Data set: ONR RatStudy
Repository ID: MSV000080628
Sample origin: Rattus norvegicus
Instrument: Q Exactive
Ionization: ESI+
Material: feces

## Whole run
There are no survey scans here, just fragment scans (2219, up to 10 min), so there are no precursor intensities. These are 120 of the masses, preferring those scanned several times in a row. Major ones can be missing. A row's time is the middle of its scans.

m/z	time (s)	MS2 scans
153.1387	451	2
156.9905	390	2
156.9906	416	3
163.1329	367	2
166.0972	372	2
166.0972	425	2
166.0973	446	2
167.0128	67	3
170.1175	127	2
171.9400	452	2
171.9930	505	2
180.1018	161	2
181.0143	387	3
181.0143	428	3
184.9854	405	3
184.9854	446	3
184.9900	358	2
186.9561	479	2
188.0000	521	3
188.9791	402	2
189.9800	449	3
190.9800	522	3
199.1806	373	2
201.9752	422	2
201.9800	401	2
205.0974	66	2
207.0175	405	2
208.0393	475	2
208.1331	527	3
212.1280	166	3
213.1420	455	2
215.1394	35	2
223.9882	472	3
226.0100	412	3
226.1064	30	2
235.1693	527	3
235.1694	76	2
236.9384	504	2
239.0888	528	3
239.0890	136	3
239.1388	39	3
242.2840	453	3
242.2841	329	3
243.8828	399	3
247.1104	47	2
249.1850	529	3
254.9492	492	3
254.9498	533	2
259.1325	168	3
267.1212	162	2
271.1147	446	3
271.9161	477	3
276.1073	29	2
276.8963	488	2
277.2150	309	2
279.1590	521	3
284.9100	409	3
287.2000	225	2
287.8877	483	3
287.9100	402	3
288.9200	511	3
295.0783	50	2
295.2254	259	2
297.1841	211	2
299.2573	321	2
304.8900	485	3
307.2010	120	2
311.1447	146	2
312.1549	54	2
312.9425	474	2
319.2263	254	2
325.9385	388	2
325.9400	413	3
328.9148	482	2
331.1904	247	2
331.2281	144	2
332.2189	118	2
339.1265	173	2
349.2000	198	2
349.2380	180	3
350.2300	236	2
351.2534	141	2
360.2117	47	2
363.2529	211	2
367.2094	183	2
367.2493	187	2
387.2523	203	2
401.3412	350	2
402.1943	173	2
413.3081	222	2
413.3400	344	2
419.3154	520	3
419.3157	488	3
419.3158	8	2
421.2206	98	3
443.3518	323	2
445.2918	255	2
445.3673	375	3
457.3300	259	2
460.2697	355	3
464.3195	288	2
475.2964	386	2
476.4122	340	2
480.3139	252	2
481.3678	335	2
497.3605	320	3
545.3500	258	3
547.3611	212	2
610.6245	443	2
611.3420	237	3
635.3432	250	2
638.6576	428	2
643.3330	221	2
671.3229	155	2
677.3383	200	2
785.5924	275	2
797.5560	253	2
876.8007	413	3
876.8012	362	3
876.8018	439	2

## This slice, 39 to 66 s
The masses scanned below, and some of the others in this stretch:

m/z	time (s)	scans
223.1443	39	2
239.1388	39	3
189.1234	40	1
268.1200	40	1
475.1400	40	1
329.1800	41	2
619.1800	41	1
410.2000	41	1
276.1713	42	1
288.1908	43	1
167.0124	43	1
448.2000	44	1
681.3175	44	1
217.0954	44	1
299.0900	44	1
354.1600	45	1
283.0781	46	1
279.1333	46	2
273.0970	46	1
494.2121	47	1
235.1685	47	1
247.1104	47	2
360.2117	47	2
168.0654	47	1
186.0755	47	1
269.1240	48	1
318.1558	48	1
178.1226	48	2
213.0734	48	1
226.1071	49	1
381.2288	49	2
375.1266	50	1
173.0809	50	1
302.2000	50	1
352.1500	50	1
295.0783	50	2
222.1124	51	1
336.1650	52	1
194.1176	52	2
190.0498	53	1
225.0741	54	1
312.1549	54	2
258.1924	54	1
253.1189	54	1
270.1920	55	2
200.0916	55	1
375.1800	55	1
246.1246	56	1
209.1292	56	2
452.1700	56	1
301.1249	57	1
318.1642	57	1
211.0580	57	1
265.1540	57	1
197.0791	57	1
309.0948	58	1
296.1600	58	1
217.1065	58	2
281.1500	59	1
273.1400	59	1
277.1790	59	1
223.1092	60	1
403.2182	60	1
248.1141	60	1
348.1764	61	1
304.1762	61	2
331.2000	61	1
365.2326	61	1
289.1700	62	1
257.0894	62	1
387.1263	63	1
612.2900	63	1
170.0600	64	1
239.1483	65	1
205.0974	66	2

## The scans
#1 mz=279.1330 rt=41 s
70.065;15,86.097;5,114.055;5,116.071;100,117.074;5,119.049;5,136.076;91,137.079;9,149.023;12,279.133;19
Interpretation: Neutral formula C14H18N2O4 ([M+H]+); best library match tyrosyl-proline, SMILES NC(Cc1ccc(O)cc1)C(=O)N1CCCC1C(=O)O. Class: Organic acids and derivatives > Carboxylic acids and derivatives.
Assigned peaks: 279.133 C14H19N2O4+ precursor | 149.023 C8H5O3+ (C6H14N2O lost) | 136.076 C8H10NO+ tyrosine immonium | 119.049 C8H7O+ (C6H12N2O3 lost) | 116.071 C5H10NO2+ (piece *N1CCCC1C(=O)O) | 114.055 C5H8NO2+ (piece *N1CCCC1C(=O)O) | 86.097 C5H12N+ (C9H7NO4 lost) | 70.065 C4H8N+ pyrrolinium (proline/pyrrolidine immonium)

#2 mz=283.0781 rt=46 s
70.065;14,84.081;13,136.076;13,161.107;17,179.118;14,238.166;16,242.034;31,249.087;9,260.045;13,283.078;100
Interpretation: Fragments with one fitting formula: 70.065 C4H8N+.

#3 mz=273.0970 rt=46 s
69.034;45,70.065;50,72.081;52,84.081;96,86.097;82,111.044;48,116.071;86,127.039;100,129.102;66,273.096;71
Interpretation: Precursor loses C6H10O4 to 127.039, C6H10O5 to 111.044. Fragments with one fitting formula: 116.071 C5H10NO2+, 86.097 C5H12N+, 84.081 C5H10N+, 72.081 C4H10N+, 70.065 C4H8N+, 69.034 C4H5O+.

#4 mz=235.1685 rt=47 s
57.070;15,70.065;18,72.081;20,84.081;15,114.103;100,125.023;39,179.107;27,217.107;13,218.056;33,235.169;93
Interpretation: Precursor loses C4H8 to 179.107. Fragments with one fitting formula: 84.081 C5H10N+, 72.081 C4H10N+, 70.065 C4H8N+, 57.070 C4H9+.

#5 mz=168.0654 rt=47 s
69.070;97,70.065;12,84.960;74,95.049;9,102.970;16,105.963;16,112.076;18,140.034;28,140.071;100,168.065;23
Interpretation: Tentative composition C8H10NO3+. Confidence 0.50.
Assigned peaks: 168.065 C8H10NO3+ precursor | 140.071 C7H10NO2+ (CO lost) | 140.034 C6H6NO3+ (C2H4 lost) | 112.076 C6H10NO+ (C2O2 lost) | 95.049 C6H7O+ (C2H3NO2 lost) | 70.065 C4H8N+ (C4H2O3 lost) | 69.070 C5H9+ (C3HNO3 lost)

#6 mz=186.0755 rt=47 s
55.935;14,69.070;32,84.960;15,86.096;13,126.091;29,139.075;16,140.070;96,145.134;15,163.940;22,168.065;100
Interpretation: Ion C8H12NO4+, likely [M+H]+ of C8H11NO4; structure open. Confidence 0.85.
Assigned peaks: 168.065 C8H10NO3+ (H2O lost) | 140.070 C7H10NO2+ (CH2O2 lost) | 86.096 C5H12N+ (C3O4 lost) | 69.070 C5H9+ (C3H3NO4 lost)

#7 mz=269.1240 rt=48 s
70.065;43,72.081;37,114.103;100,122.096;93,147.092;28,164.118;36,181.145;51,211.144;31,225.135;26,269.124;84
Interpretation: Precursor loses CO2 to 225.135. Fragments with one fitting formula: 147.092 C9H11N2+, 72.081 C4H10N+, 70.065 C4H8N+. Tentative formulas, best first: C11H17N4O4+, score 0.35.

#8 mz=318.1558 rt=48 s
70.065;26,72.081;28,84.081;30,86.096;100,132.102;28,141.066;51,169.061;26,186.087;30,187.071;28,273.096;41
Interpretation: Tentative composition C14H24NO7+. Another ion of the same compound would help confirm this. Confidence 0.74.
Assigned peaks: 273.096 C12H17O7+ (C2H7N lost) | 132.102 C6H14NO2+ (C8H10O5 lost) | 86.096 C5H12N+ | 84.081 C5H10N+ | 72.081 C4H10N+ | 70.065 C4H8N+

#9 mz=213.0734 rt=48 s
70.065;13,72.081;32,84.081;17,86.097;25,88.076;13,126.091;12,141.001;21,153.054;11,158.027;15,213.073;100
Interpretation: Tentative composition C6H14KN4O2+. This spectrum alone may not be enough to confirm it. Confidence 0.58.
Possible structures for C6H14N4O2 [M+K]+ (probability): Arginine, NC(N)=NCCCC(N)C(=O)O 0.17 | other 0.83
Assigned peaks: 213.073 C6H14KN4O2+ precursor | 153.054 C4H10KN4+ (C2H4O2 lost) | 88.076 C4H10NO+ (C2H4KN3O lost) | 86.097 C5H12N+ (CH2KN3O2 lost) | 84.081 C5H10N+ (CH4KN3O2 lost) | 72.081 C4H10N+ (C2H4KN3O2 lost) | 70.065 C4H8N+ (C2H6KN3O2 lost)

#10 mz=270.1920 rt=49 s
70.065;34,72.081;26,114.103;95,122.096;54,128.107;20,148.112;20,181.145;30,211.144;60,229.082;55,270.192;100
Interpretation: Tentative composition C12H24N5O2+. Confidence 0.69.
Possible structures for C12H23N5O2 [M+H]+ (probability): cyclo(L-Leu-Arg), CC(C)CC1NC(=O)C(CCCNC(=N)N)NC1=O 0.10 | other 0.90
Assigned peaks: 270.192 C12H24N5O2+ precursor | 211.144 C11H19N2O2+ (CH5N3 lost) | 181.145 C9H17N4+ (C3H7NO2 lost) | 148.112 C10H14N+ (C2H10N4O2 lost) | 128.107 C7H14NO+ (C5H10N4O lost) | 122.096 C8H12N+ (C4H12N4O2 lost) | 114.103 C5H12N3+ (C7H12N2O2 lost) | 72.081 C4H10N+ (C8H14N4O2 lost) | 70.065 C4H8N+

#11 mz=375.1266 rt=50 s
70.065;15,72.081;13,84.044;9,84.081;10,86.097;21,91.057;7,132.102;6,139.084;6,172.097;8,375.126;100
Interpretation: Fragments with one fitting formula: 86.097 C5H12N+, 84.081 C5H10N+, 84.044 C4H6NO+, 72.081 C4H10N+, 70.065 C4H8N+.

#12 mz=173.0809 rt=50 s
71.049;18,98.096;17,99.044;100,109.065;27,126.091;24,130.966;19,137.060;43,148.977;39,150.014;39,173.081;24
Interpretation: Ion C8H13O4+, likely [M+H]+ of C8H12O4; structure open. Confidence 0.76.
Assigned peaks: 173.081 C8H13O4+ precursor | 137.060 C8H9O2+ (2 H2O lost) | 109.065 C7H9O+ (CH2O2 + H2O lost) | 99.044 C5H7O2+ (C3H6O2 lost) | 71.049 C4H7O+ (C4H6O3 lost)

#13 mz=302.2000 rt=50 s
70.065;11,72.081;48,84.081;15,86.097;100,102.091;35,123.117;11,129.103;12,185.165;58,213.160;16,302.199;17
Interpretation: Fragments with one fitting formula: 129.103 C6H13N2O+, 123.117 C9H15+, 86.097 C5H12N+, 84.081 C5H10N+, 72.081 C4H10N+, 70.065 C4H8N+.

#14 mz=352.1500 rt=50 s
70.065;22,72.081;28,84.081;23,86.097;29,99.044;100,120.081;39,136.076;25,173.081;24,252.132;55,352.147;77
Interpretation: Tentative formulas, best first: C16H22N3O6+, score 0.68. Top candidate: [M+H]+ of C16H21N3O6. If C16H22N3O6+: assigned ions: 173.081 C8H13O4+, 136.076 C8H10NO+, 120.081 C8H10N+, 99.044 C5H7O2+, 86.097 C5H12N+, 84.081 C5H10N+, 72.081 C4H10N+, 70.065 C4H8N+.

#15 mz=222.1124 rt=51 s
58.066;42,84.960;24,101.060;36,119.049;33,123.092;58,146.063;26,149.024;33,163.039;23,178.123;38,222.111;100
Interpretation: Ion C12H16NO3+, likely [M+H]+ of C12H15NO3; structure open. Confidence 0.84.
Assigned peaks: 222.111 C12H16NO3+ precursor | 178.123 C11H16NO+ (CO2 lost) | 163.039 C9H7O3+ (C3H9N lost) | 149.024 C8H5O3+ (C4H11N lost) | 119.049 C8H7O+ (C4H9NO2 lost) | 101.060 C5H9O2+ (C7H7NO lost) | 58.066 C3H8N+ (C9H8O3 lost)

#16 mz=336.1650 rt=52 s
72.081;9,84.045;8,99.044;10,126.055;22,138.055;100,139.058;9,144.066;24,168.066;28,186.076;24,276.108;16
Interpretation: Ion C14H26NO8+, likely [M+H]+ of C14H25NO8; structure open. Confidence 0.94. Likely class: Organooxygen compounds.
Assigned peaks: 276.108 C11H18NO7+ (C3H8O lost) | 186.076 C8H12NO4+ (C6H14O4 lost) | 168.066 C8H10NO3+ | 144.066 C6H10NO3+ (C8H16O5 lost) | 138.055 C7H8NO2+ | 126.055 C6H8NO2+ | 99.044 C5H7O2+ | 84.045 C4H6NO+ | 72.081 C4H10N+

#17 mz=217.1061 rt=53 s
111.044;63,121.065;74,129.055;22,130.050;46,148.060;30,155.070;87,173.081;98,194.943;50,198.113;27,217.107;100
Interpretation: Tentative composition C9H14N4NaO+.

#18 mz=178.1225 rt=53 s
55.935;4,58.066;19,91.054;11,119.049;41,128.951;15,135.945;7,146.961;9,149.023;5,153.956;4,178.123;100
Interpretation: [M]+ of C11H16NO; a weak lead is trimethyl(phenacyl)azanium, C[N+](C)(C)CC(=O)c1ccccc1 or something close to it. Confidence 0.51.
Possible structures for C11H16NO [M]+ (probability): trimethyl(phenacyl)azanium, C[N+](C)(C)CC(=O)c1ccccc1 0.36 | other 0.64
Assigned peaks: 178.123 C11H16NO+ precursor | 119.049 C8H7O+ (C3H9N lost) | 91.054 C7H7+ (C4H9NO lost) | 58.066 C3H8N+ (C8H8O lost)

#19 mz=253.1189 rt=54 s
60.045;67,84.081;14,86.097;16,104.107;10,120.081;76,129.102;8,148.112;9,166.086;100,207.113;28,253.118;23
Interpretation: Putatively Ser-phe (C12H16N2O4, [M+H]+): NC(CO)C(=O)NC(Cc1ccccc1)C(=O)O. Class: Carboxylic acids and derivatives.
Assigned peaks: 253.118 C12H17N2O4+ precursor | 207.113 C11H15N2O2+ (CH2O2 lost) | 166.086 C9H12NO2+ (piece *NC(Cc1ccccc1)C(=O)O) | 129.102 C6H13N2O+ (C6H4O3 lost) | 120.081 C8H10N+ phenylalanine immonium | 86.097 C5H12N+ (C7H5NO4 lost) | 84.081 C5H10N+ (C7H7NO4 lost) | 60.045 C2H6NO+ (C10H11NO3 lost)

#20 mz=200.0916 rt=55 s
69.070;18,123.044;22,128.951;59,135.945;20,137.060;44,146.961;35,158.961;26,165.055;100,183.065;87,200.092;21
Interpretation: Ion formula C9H14NO4+; adduct and structure open. Confidence 1.00.
Assigned peaks: 200.092 C9H14NO4+ precursor | 183.065 C9H11O4+ (NH3 lost) | 165.055 C9H9O3+ (H2O + NH3 lost) | 137.060 C8H9O2+ (CH5NO2 lost) | 123.044 C7H7O2+ (C2H7NO2 lost) | 69.070 C5H9+ (C4H5NO4 lost)

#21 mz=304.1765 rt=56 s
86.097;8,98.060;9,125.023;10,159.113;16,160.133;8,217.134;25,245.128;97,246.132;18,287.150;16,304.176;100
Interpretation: Likely N=C(N)NCCCC1NC(=O)C(Cc2ccccc2)NC1=O or a close isomer (C15H21N5O2, [M+H]+). Confidence 0.75.
Assigned peaks: 304.176 C15H22N5O2+ precursor | 287.150 C15H19N4O2+ (NH3 lost) | 245.128 C14H17N2O2+ (CH5N3 lost) | 217.134 C13H17N2O+ (C2H5N3O lost) | 160.133 C8H18NO2+ (C7H4N4 lost) | 159.113 C7H15N2O2+ (C8H7N3 lost) | 98.060 C5H8NO+ | 86.097 C5H12N+

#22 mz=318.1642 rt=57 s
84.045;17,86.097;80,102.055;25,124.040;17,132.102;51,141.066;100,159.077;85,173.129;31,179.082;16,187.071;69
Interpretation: Ion C13H24N3O6+, likely [M+H]+ of C13H23N3O6; structure open. Confidence 0.99.
Assigned peaks: 187.071 C7H11N2O4+ (C6H13NO2 lost) | 173.129 C8H17N2O2+ (C5H7NO4 lost) | 159.077 C6H11N2O3+ (C7H13NO3 lost) | 141.066 C6H9N2O2+ (C7H15NO4 lost) | 132.102 C6H14NO2+ (C7H10N2O4 lost) | 124.040 C6H6NO2+ (C7H18N2O4 lost) | 102.055 C4H8NO2+ | 86.097 C5H12N+ | 84.045 C4H6NO+

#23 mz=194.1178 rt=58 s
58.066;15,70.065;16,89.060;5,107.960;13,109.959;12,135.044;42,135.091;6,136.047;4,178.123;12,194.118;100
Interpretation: Ion C11H16NO2+, likely [M+H]+ of C11H15NO2; structure open. Confidence 0.86.
Assigned peaks: 194.118 C11H16NO2+ precursor | 135.044 C8H7O2+ (C3H9N lost) | 70.065 C4H8N+ (C7H8O2 lost) | 58.066 C3H8N+ (C8H8O2 lost)

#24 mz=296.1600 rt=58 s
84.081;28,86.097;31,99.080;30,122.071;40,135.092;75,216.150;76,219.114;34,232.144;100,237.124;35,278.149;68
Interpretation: Tentative composition C14H22N3O4+. Confidence 0.82.
Assigned peaks: 278.149 C14H20N3O3+ (H2O lost) | 237.124 C12H17N2O3+ (C2H5NO lost) | 232.144 C13H18N3O+ (CH2O2 + H2O lost) | 219.114 C12H15N2O2+ (C2H7NO2 lost) | 216.150 C13H18N3+ (CH4O4 lost) | 135.092 C8H11N2+ (C6H11NO4 lost) | 122.071 C6H8N3+ (C8H14O4 lost) | 99.080 C6H11O+ (C8H11N3O3 lost) | 86.097 C5H12N+ | 84.081 C5H10N+

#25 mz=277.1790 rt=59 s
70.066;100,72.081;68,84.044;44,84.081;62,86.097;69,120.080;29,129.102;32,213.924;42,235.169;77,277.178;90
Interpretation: Precursor loses C2H2O to 235.169. Fragments with one fitting formula: 86.097 C5H12N+, 84.081 C5H10N+, 84.044 C4H6NO+, 72.081 C4H10N+, 70.066 C4H8N+.

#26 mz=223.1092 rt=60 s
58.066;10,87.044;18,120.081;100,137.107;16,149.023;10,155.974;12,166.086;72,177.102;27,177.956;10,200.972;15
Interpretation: C11H14N2O3, [M+H]+: Glycyl-L-phenylalanine or an isomer (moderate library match). NCC(=O)NC(Cc1ccccc1)C(=O)O. Belongs to Organic acids and derivatives > Carboxylic acids and derivatives.
Assigned peaks: 177.102 C10H13N2O+ (CH2O2 lost) | 166.086 C9H12NO2+ (C2H3NO lost) | 120.081 C8H10N+ (C3H5NO3 lost) | 87.044 C4H7O2+ (C7H8N2O lost) | 58.066 C3H8N+ (C8H7NO3 lost)

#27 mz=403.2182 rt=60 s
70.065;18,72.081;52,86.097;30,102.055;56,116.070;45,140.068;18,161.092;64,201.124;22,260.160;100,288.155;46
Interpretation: Ion C17H31N4O7+, likely [M+H]+ of C17H30N4O7; structure open. Confidence 0.92.
Possible structures for C17H30N4O7 [M+H]+ (probability): CC(C)C(NC(=O)C(NC(=O)C(N)CO)C(C)O)C(=O)N1CCCC1C(=O)O (in silico) 0.07 | CCC(C)C(NC(=O)C(CO)NC(=O)C(N)CO)C(=O)N1CCCC1C(=O)O 0.05 | CC(C)C(NC(=O)C(CO)NC(=O)C(N)C(C)O)C(=O)N1CCCC1C(=O)O (in silico) 0.03 | other 0.85
Assigned peaks: 288.155 C12H22N3O5+ (C5H9NO2 lost) | 260.160 C11H22N3O4+ (C6H9NO3 lost) | 201.124 C9H17N2O3+ | 161.092 C6H13N2O3+ | 140.068 C5H8N4O+• | 116.070 C5H10NO2+ | 102.055 C4H8NO2+ | 86.097 C5H12N+ | 72.081 C4H10N+ | 70.065 C4H8N+

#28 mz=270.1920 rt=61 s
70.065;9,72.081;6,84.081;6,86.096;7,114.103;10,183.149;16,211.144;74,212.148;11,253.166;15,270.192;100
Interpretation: [M+H]+ of C12H23N5O2; a weak lead is cyclo(L-Leu-Arg), CC(C)CC1NC(=O)C(CCCNC(=N)N)NC1=O or something close to it. Confidence 0.50.
Possible structures for C12H23N5O2 [M+H]+ (probability): cyclo(L-Leu-Arg), CC(C)CC1NC(=O)C(CCCNC(=N)N)NC1=O 0.36 | CCC(C)C1NC(=O)C(CCCNC(=N)N)NC1=O (in silico) 0.08 | other 0.56
Assigned peaks: 270.192 C12H24N5O2+ precursor | 253.166 C12H21N4O2+ (NH3 lost) | 211.144 C11H19N2O2+ (CH5N3 lost) | 183.149 C10H19N2O+ (C2H5N3O lost) | 114.103 C5H12N3+ (C7H12N2O2 lost) | 86.096 C5H12N+ (C7H12N4O2 lost) | 84.081 C5H10N+ (C7H14N4O2 lost) | 72.081 C4H10N+ (C8H14N4O2 lost) | 70.065 C4H8N+

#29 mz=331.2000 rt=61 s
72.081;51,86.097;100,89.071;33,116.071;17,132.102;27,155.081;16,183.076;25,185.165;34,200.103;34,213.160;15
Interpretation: Ion C14H27N4O5+, likely [M+H]+ of C14H26N4O5; structure open. Confidence 0.96.
Possible structures for C14H26N4O5 [M+H]+ (probability): Ala-Gln-Ile, CCC(C)C(NC(=O)C(CCC(N)=O)NC(=O)C(C)N)C(=O)O 0.07 | Ala-Gln-Leu, CC(C)CC(NC(=O)C(CCC(N)=O)NC(=O)C(C)N)C(=O)O 0.05 | other 0.88
Assigned peaks: 213.160 C11H21N2O2+ (C3H6N2O3 lost) | 200.103 C8H14N3O3+ (C6H13NO2 lost) | 185.165 C10H21N2O+ (C4H6N2O4 lost) | 183.076 C8H11N2O3+ (C6H16N2O2 lost) | 155.081 C7H11N2O2+ (C7H16N2O3 lost) | 132.102 C6H14NO2+ (C8H13N3O3 lost) | 116.071 C5H10NO2+ | 89.071 C3H9N2O+ | 86.097 C5H12N+ | 72.081 C4H10N+

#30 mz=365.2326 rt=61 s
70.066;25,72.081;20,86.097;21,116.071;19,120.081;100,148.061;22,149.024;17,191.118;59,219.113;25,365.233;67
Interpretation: Fragments with one fitting formula: 120.081 C8H10N+, 116.071 C5H10NO2+, 86.097 C5H12N+, 72.081 C4H10N+, 70.066 C4H8N+.

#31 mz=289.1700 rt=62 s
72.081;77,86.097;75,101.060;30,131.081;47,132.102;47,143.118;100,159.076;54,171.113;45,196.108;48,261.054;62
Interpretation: Fragments with one fitting formula: 131.081 C5H11N2O2+, 86.097 C5H12N+, 72.081 C4H10N+.

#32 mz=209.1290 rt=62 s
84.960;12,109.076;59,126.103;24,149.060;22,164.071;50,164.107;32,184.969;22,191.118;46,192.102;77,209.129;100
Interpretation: Ion formula C11H17N2O2+; adduct and structure open. Confidence 0.91.
Assigned peaks: 209.129 C11H17N2O2+ precursor | 192.102 C11H14NO2+ (NH3 lost) | 191.118 C11H15N2O+ (H2O lost) | 164.107 C10H14NO+ (CH3NO lost) | 164.071 C9H10NO2+ (C2H7N lost) | 149.060 C9H9O2+ (C2H8N2 lost) | 109.076 C6H9N2+ (C5H8O2 lost)

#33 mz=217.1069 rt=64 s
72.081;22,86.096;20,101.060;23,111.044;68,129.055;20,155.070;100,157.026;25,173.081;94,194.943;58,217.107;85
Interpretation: Fragments with one fitting formula: 129.055 C6H9O3+, 86.096 C5H12N+, 72.081 C4H10N+.

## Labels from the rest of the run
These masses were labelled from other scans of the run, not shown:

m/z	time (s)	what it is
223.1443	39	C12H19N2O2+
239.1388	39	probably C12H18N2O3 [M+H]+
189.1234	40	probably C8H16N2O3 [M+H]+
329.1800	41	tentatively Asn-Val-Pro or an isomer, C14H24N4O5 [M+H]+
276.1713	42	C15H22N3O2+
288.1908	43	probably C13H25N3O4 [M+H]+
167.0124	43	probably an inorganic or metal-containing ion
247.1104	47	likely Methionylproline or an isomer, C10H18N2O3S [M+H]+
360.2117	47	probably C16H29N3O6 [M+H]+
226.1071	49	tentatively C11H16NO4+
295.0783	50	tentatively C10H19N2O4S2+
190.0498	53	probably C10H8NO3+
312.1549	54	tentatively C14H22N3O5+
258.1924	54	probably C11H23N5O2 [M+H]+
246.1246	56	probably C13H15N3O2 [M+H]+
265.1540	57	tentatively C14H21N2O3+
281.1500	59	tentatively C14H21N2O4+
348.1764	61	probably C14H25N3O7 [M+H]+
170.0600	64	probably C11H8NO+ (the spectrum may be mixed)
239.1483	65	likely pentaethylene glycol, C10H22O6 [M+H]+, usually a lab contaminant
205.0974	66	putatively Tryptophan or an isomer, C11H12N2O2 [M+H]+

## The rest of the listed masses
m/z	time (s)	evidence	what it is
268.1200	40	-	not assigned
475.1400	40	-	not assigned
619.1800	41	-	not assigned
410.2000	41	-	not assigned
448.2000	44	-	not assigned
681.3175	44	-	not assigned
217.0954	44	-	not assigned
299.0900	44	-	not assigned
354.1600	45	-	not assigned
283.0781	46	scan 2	not assigned
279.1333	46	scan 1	putatively tyrosyl-proline, C14H18N2O4 [M+H]+
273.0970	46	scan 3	not assigned
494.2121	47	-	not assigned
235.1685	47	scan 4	not assigned
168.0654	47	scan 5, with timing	probably [M+H-H2O]+ of the molecule that gives 186.0755 (C8H11NO4)
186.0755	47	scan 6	probably C8H11NO4 [M+H]+
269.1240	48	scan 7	not assigned
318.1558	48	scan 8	tentatively C14H24NO7+
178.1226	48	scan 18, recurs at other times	tentatively trimethyl(phenacyl)azanium or an isomer, C11H16NO [M]+ (perhaps background, or a peak's tail)
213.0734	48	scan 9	tentatively C6H14KN4O2+
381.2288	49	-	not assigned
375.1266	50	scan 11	not assigned
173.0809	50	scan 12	probably C8H12O4 [M+H]+
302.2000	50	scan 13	not assigned
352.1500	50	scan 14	not assigned
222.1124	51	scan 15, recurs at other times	probably C12H15NO3 [M+H]+ (perhaps background, or a peak's tail)
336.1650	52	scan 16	probably C14H25NO8 [M+H]+
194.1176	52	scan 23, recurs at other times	probably C11H15NO2 [M+H]+ (perhaps background, or a peak's tail)
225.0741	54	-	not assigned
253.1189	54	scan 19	putatively Ser-phe, C12H16N2O4 [M+H]+
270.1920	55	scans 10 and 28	tentatively cyclo(L-Leu-Arg) or an isomer, C12H23N5O2 [M+H]+
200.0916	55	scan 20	C9H14NO4+
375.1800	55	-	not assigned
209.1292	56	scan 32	C11H17N2O2+
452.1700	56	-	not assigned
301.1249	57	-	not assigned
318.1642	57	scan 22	probably C13H23N3O6 [M+H]+
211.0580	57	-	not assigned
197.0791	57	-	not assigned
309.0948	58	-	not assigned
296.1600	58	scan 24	tentatively C14H22N3O4+
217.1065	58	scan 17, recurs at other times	tentatively C9H14N4NaO+ (perhaps background, or a peak's tail)
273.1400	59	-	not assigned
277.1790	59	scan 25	not assigned
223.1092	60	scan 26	tentatively Glycyl-L-phenylalanine or an isomer, C11H14N2O3 [M+H]+
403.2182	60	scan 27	probably C17H30N4O7 [M+H]+
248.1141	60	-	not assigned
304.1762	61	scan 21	likely N=C(N)NCCCC1NC(=O)C(Cc2ccccc2)NC1=O or an isomer, C15H21N5O2 [M+H]+
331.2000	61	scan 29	probably C14H26N4O5 [M+H]+
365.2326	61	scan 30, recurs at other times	not assigned (perhaps background, or a peak's tail)
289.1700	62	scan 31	not assigned
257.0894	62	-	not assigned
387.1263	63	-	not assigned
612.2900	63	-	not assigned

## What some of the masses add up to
- At 47 s, 2 masses probably come from one molecule, C8H11NO4: 186.0755 [M+H]+ and 168.0654 [M+H-H2O]+.